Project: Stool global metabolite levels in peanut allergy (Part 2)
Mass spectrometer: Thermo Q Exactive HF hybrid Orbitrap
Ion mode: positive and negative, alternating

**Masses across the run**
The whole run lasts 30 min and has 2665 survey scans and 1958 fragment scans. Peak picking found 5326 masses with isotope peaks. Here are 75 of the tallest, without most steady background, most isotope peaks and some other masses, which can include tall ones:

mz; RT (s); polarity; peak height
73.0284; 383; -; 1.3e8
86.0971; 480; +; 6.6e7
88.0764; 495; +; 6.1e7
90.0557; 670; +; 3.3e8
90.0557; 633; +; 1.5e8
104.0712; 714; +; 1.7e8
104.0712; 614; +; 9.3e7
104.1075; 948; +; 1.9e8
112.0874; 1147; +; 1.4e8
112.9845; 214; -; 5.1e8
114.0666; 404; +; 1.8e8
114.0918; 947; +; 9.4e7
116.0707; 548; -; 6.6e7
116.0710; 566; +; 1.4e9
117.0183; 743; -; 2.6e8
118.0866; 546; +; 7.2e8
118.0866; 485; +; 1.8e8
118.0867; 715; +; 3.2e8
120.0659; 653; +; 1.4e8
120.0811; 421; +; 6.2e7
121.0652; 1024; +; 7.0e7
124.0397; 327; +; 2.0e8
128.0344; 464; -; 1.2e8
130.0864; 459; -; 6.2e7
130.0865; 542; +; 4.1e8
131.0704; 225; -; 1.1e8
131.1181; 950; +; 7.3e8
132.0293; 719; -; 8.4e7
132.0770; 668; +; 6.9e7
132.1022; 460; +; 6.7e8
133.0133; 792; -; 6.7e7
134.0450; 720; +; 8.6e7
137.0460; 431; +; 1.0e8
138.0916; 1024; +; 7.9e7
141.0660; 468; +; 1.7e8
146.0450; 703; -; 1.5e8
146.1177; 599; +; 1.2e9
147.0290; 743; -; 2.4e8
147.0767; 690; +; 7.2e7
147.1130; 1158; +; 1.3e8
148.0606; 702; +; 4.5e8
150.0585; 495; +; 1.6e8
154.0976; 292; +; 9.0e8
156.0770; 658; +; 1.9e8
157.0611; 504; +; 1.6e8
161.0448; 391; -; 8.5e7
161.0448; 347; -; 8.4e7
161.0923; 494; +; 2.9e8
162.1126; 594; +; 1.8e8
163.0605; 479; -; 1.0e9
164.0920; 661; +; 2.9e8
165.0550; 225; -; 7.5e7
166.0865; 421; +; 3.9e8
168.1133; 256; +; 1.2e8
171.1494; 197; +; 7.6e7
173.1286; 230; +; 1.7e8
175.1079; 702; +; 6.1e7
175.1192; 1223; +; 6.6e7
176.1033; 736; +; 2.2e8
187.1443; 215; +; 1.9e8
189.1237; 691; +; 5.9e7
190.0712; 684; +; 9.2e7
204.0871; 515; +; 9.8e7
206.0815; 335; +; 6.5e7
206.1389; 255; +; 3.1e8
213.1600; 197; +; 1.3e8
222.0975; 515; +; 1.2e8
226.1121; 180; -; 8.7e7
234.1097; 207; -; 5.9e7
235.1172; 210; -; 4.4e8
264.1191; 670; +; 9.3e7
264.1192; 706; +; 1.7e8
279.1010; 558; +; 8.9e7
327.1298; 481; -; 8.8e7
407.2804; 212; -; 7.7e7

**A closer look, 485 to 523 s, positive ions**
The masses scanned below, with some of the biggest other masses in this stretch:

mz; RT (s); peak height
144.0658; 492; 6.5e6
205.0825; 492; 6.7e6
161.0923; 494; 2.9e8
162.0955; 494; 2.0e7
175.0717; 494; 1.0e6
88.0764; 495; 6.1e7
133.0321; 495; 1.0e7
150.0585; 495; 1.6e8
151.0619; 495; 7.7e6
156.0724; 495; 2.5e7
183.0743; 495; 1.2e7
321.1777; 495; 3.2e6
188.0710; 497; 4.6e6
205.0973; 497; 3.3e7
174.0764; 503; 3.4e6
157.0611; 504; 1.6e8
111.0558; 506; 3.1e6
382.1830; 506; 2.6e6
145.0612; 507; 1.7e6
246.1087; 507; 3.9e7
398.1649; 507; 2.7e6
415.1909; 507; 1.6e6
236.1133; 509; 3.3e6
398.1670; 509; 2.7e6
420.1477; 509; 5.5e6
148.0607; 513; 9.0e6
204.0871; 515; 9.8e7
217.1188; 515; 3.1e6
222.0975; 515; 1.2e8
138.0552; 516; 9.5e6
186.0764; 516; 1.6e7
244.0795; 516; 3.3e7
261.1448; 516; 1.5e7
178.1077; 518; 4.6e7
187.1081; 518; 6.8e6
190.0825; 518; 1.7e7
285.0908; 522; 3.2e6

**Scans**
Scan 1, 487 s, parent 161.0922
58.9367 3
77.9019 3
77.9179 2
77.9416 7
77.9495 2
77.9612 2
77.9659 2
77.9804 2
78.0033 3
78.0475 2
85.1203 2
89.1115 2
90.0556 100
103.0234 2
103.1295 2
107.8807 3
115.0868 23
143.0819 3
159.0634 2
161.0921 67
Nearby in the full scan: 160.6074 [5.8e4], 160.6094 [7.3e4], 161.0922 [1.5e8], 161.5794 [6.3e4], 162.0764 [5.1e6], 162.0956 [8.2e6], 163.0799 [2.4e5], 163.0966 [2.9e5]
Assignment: Composition C6H13N2O3+; not identified further. Another ion of the same compound would help confirm this.
Annotated peaks:
- 161.0921: C6H13N2O3+ precursor
- 115.0868: C5H11N2O+ (loss of CH2O2)
- 90.0556: C3H8NO2+ (loss of C3H5NO)

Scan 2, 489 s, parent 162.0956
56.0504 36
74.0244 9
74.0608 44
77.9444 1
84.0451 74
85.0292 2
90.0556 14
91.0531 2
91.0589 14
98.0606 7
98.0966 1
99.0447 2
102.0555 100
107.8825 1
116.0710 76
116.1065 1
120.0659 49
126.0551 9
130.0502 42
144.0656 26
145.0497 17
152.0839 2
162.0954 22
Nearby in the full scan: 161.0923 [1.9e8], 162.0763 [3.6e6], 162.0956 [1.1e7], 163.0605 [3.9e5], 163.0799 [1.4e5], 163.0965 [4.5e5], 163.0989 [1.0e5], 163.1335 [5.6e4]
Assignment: Tentatively alanyl-L-alanine, CC(N)C(=O)NC(C)C(=O)O or a related isomer (C6H12N2O3, [M+H]+). The selected precursor is its M+1 isotope peak.

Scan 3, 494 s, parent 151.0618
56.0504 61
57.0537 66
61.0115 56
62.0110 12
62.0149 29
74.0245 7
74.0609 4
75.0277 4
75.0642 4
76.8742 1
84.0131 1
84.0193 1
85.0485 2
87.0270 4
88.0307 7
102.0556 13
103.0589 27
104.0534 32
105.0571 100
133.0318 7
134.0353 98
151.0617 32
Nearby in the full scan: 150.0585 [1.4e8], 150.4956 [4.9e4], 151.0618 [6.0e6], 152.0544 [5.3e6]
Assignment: Composition C5H12NO2S+; not identified further. The selected precursor is its M+1 isotope peak.

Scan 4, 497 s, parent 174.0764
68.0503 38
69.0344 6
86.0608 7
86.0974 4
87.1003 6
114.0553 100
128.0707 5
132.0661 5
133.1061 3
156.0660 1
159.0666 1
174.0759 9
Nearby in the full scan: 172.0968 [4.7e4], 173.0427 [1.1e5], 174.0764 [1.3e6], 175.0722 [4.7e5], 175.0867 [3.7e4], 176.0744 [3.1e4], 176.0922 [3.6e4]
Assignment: Composition C7H12NO4+; not identified further.
Annotated peaks:
- 174.0759: C7H12NO4+ precursor
- 132.0661: C5H10NO3+ (loss of C2H2O)
- 128.0707: C6H10NO2+ (loss of CH2O2)
- 114.0553: C5H8NO2+ (loss of C2H4O2)
- 86.0608: C4H8NO+ (loss of C3H4O3)
- 69.0344: C4H5O+
- 68.0503: C4H6N+

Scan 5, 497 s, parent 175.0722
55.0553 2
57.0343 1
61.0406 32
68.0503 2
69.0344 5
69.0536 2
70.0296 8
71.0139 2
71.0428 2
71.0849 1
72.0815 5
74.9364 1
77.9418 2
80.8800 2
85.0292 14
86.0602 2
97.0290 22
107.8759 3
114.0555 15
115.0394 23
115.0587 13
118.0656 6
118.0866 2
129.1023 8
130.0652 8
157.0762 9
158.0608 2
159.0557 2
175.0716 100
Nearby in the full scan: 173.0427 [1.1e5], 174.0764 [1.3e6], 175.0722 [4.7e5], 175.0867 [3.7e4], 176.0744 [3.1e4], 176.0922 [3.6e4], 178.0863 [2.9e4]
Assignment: Tentative composition C6H11N2O4+.
Candidates for C6H10N2O4 [M+H]+, with the chance of each:
- 0.36 NC1=NC2OC(CO)C(O)C2O1
- 0.04 NC1=NC2OCC(O)C(O)C2O1
- 0.60 something else
Annotated peaks:
- 175.0716: C6H11N2O4+ precursor
- 115.0394: C5H7O3+ (loss of CH4N2O)
- 114.0555: C5H8NO2+ (loss of CH3NO2)
- 97.0290: C5H5O2+ (loss of CH6N2O2)
- 86.0602: C4H8NO+ (loss of C2H3NO3)
- 85.0292: C4H5O2+ (loss of C2H6N2O2)
- 72.0815: C4H10N+
- 71.0849: C5H11+
- 71.0139: C3H3O2+
- 70.0296: C3H4NO+
- 69.0344: C4H5O+
- 68.0503: C4H6N+
- 55.0553: C4H7+

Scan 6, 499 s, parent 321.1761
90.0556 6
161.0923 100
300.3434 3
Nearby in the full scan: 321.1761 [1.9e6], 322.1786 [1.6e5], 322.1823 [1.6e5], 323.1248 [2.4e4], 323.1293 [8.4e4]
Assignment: Comes out with scan 1, and together they fit one molecule, C6H12N2O3, as [M+H]+ there and [2M+H]+ here. Tentatively alanyl-L-alanine, CC(N)C(=O)NC(C)C(=O)O or a related isomer (C6H12N2O3, [2M+H]+). Another ion of the same compound would help confirm this.
Annotated peaks:
- 161.0923: C6H13N2O3+
- 90.0556: C3H8NO2+

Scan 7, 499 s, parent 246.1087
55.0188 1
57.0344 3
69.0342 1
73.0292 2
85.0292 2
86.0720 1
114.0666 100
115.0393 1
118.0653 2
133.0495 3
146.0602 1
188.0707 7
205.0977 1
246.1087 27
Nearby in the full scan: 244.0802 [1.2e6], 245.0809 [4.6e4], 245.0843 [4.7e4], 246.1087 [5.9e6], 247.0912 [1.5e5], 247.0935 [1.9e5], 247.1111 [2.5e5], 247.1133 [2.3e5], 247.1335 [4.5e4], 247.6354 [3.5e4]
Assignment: Ion C9H16N3O5+, likely [M+H]+ of C9H15N3O5; structure open.
Annotated peaks:
- 246.1087: C9H16N3O5+ precursor
- 114.0666: C4H8N3O+

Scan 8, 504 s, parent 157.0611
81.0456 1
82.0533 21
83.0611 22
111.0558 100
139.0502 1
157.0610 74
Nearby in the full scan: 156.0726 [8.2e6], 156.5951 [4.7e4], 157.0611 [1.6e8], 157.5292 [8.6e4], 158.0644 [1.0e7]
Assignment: [M+H]+ of C6H8N2O3, probably O=C(O)C(O)Cc1c[nH]cn1.
Candidates for C6H8N2O3 [M+H]+, with the chance of each:
- 0.81 O=C(O)C(O)Cc1c[nH]cn1
- 0.19 something else
Annotated peaks:
- 157.0610: C6H9N2O3+ precursor
- 111.0558: C5H7N2O+ (loss of CH2O2)
- 83.0611: C4H7N2+ from *Cc1c[nH]cn1

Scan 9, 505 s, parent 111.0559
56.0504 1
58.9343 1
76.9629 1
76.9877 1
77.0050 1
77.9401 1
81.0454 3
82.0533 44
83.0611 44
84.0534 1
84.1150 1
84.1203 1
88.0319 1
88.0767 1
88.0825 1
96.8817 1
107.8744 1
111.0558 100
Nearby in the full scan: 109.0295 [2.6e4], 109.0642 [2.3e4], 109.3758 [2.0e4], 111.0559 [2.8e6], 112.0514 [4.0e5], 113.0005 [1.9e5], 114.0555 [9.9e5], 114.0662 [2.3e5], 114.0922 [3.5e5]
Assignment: Comes out with scan 8, whose fragments include this mass, so it may be a piece formed before the scan. Going by this scan only: Composition C5H7N2O+; not identified further. Possibly formed in the source.
Annotated peaks:
- 111.0558: C5H7N2O+ precursor
- 83.0611: C4H7N2+ (loss of CO)
- 81.0454: C4H5N2+ (loss of CH2O)

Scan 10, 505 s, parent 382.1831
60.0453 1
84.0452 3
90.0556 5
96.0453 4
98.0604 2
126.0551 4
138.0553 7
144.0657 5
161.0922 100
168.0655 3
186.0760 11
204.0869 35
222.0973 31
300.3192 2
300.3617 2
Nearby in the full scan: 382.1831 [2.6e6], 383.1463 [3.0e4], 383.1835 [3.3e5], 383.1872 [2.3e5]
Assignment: Tentative composition C14H28N3O9+.
Annotated peaks:
- 222.0973: C8H16NO6+
- 204.0869: C8H14NO5+
- 186.0760: C8H12NO4+
- 161.0922: C6H13N2O3+
- 144.0657: C6H10NO3+
- 138.0553: C7H8NO2+
- 126.0551: C6H8NO2+
- 90.0556: C3H8NO2+

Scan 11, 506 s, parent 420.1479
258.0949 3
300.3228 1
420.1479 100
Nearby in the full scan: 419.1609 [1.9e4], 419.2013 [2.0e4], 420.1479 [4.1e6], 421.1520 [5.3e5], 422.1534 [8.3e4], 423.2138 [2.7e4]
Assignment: Tentatively COC1C(O)C(CO)OC(OC2C(O)C(CO)OC(O)C2NC(C)=O)C1O or a related isomer (C15H27NO11, [M+Na]+). Another ion of the same compound would help confirm this.
Annotated peaks:
- 420.1479: C15H27NNaO11+ precursor
- 258.0949: C9H17NNaO6+

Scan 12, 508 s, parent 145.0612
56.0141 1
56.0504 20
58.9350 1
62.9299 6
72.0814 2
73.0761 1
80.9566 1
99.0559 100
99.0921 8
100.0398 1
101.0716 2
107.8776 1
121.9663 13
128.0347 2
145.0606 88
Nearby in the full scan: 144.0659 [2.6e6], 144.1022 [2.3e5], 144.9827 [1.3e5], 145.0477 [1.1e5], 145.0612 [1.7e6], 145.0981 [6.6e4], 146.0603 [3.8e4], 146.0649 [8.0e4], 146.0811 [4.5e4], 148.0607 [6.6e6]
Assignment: Composition C5H9N2O3+; not identified further.
Candidates for C5H8N2O3 [M+H]+, with the chance of each:
- 0.15 2-oxo-1,3-diazinane-4-carboxylic acid, O=C1NCCC(C(=O)O)N1
- 0.07 5-methyl-2-oxoimidazolidine-4-carboxylic acid, CC1NC(=O)NC1C(=O)O
- 0.04 NC1=NC(C(=O)O)CCO1 (in silico)
- 0.03 CC1OC(N)=NC1C(=O)O (in silico)
- 0.71 something else
Annotated peaks:
- 145.0606: C5H9N2O3+ precursor
- 99.0559: C4H7N2O+ (loss of CH2O2)
- 56.0504: C3H6N+ (loss of C2H3NO3)

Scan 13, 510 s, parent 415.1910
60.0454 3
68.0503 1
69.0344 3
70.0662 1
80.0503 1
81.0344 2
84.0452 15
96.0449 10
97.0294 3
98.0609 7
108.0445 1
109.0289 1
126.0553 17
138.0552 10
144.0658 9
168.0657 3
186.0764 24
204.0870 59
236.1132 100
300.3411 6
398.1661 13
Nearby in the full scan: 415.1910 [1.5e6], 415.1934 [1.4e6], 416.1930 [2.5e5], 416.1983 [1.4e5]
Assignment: Elutes with scan 11, and the two masses fit one molecule, C15H27NO11, as [M+Na]+ there and [M+NH4]+ here. So this ion is probably C15H31N2O11+.
Annotated peaks:
- 398.1661: C15H28NO11+ (loss of NH3)
- 236.1132: C9H18NO6+
- 204.0870: C8H14NO5+
- 186.0764: C8H12NO4+
- 144.0658: C6H10NO3+
- 138.0552: C7H8NO2+
- 126.0553: C6H8NO2+
- 98.0609: C5H8NO+
- 96.0449: C5H6NO+
- 84.0452: C4H6NO+

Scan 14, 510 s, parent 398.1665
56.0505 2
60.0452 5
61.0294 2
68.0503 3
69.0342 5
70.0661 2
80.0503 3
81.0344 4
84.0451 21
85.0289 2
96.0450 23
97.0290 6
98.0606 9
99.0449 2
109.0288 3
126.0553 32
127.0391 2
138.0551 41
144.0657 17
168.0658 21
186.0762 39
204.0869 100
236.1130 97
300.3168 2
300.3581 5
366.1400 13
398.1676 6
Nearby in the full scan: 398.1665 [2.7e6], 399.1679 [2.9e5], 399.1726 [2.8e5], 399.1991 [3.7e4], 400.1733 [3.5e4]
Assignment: Appears at about the same time as scan 11, and the two masses fit one molecule, C15H27NO11, as [M+Na]+ there and [M+H]+ here. That would make the ion C15H28NO11+.
Annotated peaks:
- 398.1676: C15H28NO11+ precursor
- 366.1400: C14H24NO10+ (loss of CH4O)
- 236.1130: C9H18NO6+
- 204.0869: C8H14NO5+
- 186.0762: C8H12NO4+
- 168.0658: C8H10NO3+
- 144.0657: C6H10NO3+
- 138.0551: C7H8NO2+
- 126.0553: C6H8NO2+
- 98.0606: C5H8NO+
- 97.0290: C5H5O2+
- 96.0450: C5H6NO+
- 84.0451: C4H6NO+
- 81.0344: C5H5O+
- 69.0342: C4H5O+
- 60.0452: C2H6NO+

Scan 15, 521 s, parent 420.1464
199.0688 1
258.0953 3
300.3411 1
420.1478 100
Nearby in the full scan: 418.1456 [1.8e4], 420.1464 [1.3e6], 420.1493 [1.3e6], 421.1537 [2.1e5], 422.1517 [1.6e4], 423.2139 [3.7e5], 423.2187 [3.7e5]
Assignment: Tentatively COC1C(O)C(CO)OC(OC2C(O)C(CO)OC(O)C2NC(C)=O)C1O or a related isomer (C15H27NO11, [M+Na]+). Likely class: Organooxygen compounds. Another ion of the same compound would help confirm this.
Annotated peaks:
- 420.1478: C15H27NNaO11+ precursor
- 258.0953: C9H17NNaO6+

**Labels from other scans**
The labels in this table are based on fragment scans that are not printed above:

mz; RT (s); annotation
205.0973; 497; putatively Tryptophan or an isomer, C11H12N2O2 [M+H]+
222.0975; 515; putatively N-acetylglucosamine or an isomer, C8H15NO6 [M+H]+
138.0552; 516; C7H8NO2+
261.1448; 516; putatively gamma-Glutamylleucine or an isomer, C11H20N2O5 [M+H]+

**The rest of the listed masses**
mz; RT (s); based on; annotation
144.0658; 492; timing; probably [M+H-NH3]+ of the molecule that gives 321.1777 (tentatively alanyl-L-alanine or an isomer)
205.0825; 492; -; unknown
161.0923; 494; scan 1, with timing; probably [M+H]+ of the molecule that gives 321.1777 (tentatively alanyl-L-alanine or an isomer)
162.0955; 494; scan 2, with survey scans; probably an isotope peak of 161.0923
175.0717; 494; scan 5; tentatively C6H11N2O4+
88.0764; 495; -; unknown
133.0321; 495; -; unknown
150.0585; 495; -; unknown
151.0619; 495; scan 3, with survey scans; probably an isotope peak of 150.0585
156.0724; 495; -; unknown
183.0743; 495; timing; probably [M+Na]+ of the molecule that gives 321.1777 (tentatively alanyl-L-alanine or an isomer)
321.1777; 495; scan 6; tentatively alanyl-L-alanine or an isomer, C6H12N2O3 [2M+H]+
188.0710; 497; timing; probably [M+H-NH3]+ of the molecule that gives 205.0973 (putatively Tryptophan or an isomer)
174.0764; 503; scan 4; C7H12NO4+
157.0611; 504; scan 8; likely O=C(O)C(O)Cc1c[nH]cn1, C6H8N2O3 [M+H]+
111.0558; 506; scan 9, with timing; C5H7N2O+, probably an in-source fragment of the molecule that gives 157.0611 (likely O=C(O)C(O)Cc1c[nH]cn1)
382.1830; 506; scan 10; tentatively C14H28N3O9+
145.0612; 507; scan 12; C5H9N2O3+
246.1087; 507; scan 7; probably C9H15N3O5 [M+H]+
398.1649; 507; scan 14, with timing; probably [M+H]+ of the molecule that gives 420.1477 (C15H27NO11)
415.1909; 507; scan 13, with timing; probably [M+NH4]+ of the molecule that gives 420.1477 (C15H27NO11)
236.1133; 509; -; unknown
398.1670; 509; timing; probably [M+H]+ of the molecule that gives 420.1477 (C15H27NO11)
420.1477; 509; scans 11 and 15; tentatively COC1C(O)C(CO)OC(OC2C(O)C(CO)OC(O)C2NC(C)=O)C1O or an isomer, C15H27NO11 [M+Na]+
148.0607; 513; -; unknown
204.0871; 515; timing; probably [M+H-H2O]+ of the molecule that gives 222.0975 (putatively N-acetylglucosamine or an isomer)
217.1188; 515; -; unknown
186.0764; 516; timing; probably [M+H-2H2O]+ of the molecule that gives 222.0975 (putatively N-acetylglucosamine or an isomer)
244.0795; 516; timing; probably [M+Na]+ of the molecule that gives 222.0975 (putatively N-acetylglucosamine or an isomer)
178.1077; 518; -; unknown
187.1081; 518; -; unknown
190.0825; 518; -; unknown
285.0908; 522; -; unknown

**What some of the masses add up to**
- At 495 s, 4 masses probably come from one molecule, tentatively alanyl-L-alanine or an isomer (C6H12N2O3): 321.1777 [2M+H]+, 161.0923 [M+H]+, 183.0743 [M+Na]+ and 144.0658 [M+H-NH3]+.
- At 497 s, 2 masses probably come from one molecule, putatively Tryptophan or an isomer (C11H12N2O2): 205.0973 [M+H]+ and 188.0710 [M+H-NH3]+.
- At 504 s, 2 masses probably come from one molecule, likely O=C(O)C(O)Cc1c[nH]cn1 (C6H8N2O3): 157.0611 [M+H]+ and 111.0558 fragment.
- At 509 s, 4 masses probably come from one molecule, tentatively COC1C(O)C(CO)OC(OC2C(O)C(CO)OC(O)C2NC(C)=O)C1O or an isomer (C15H27NO11): 420.1477 [M+Na]+, 398.1649 [M+H]+, 398.1670 [M+H]+ and 415.1909 [M+NH4]+.
- At 515 s, 4 masses probably come from one molecule, putatively N-acetylglucosamine or an isomer (C8H15NO6): 222.0975 [M+H]+, 244.0795 [M+Na]+, 204.0871 [M+H-H2O]+ and 186.0764 [M+H-2H2O]+.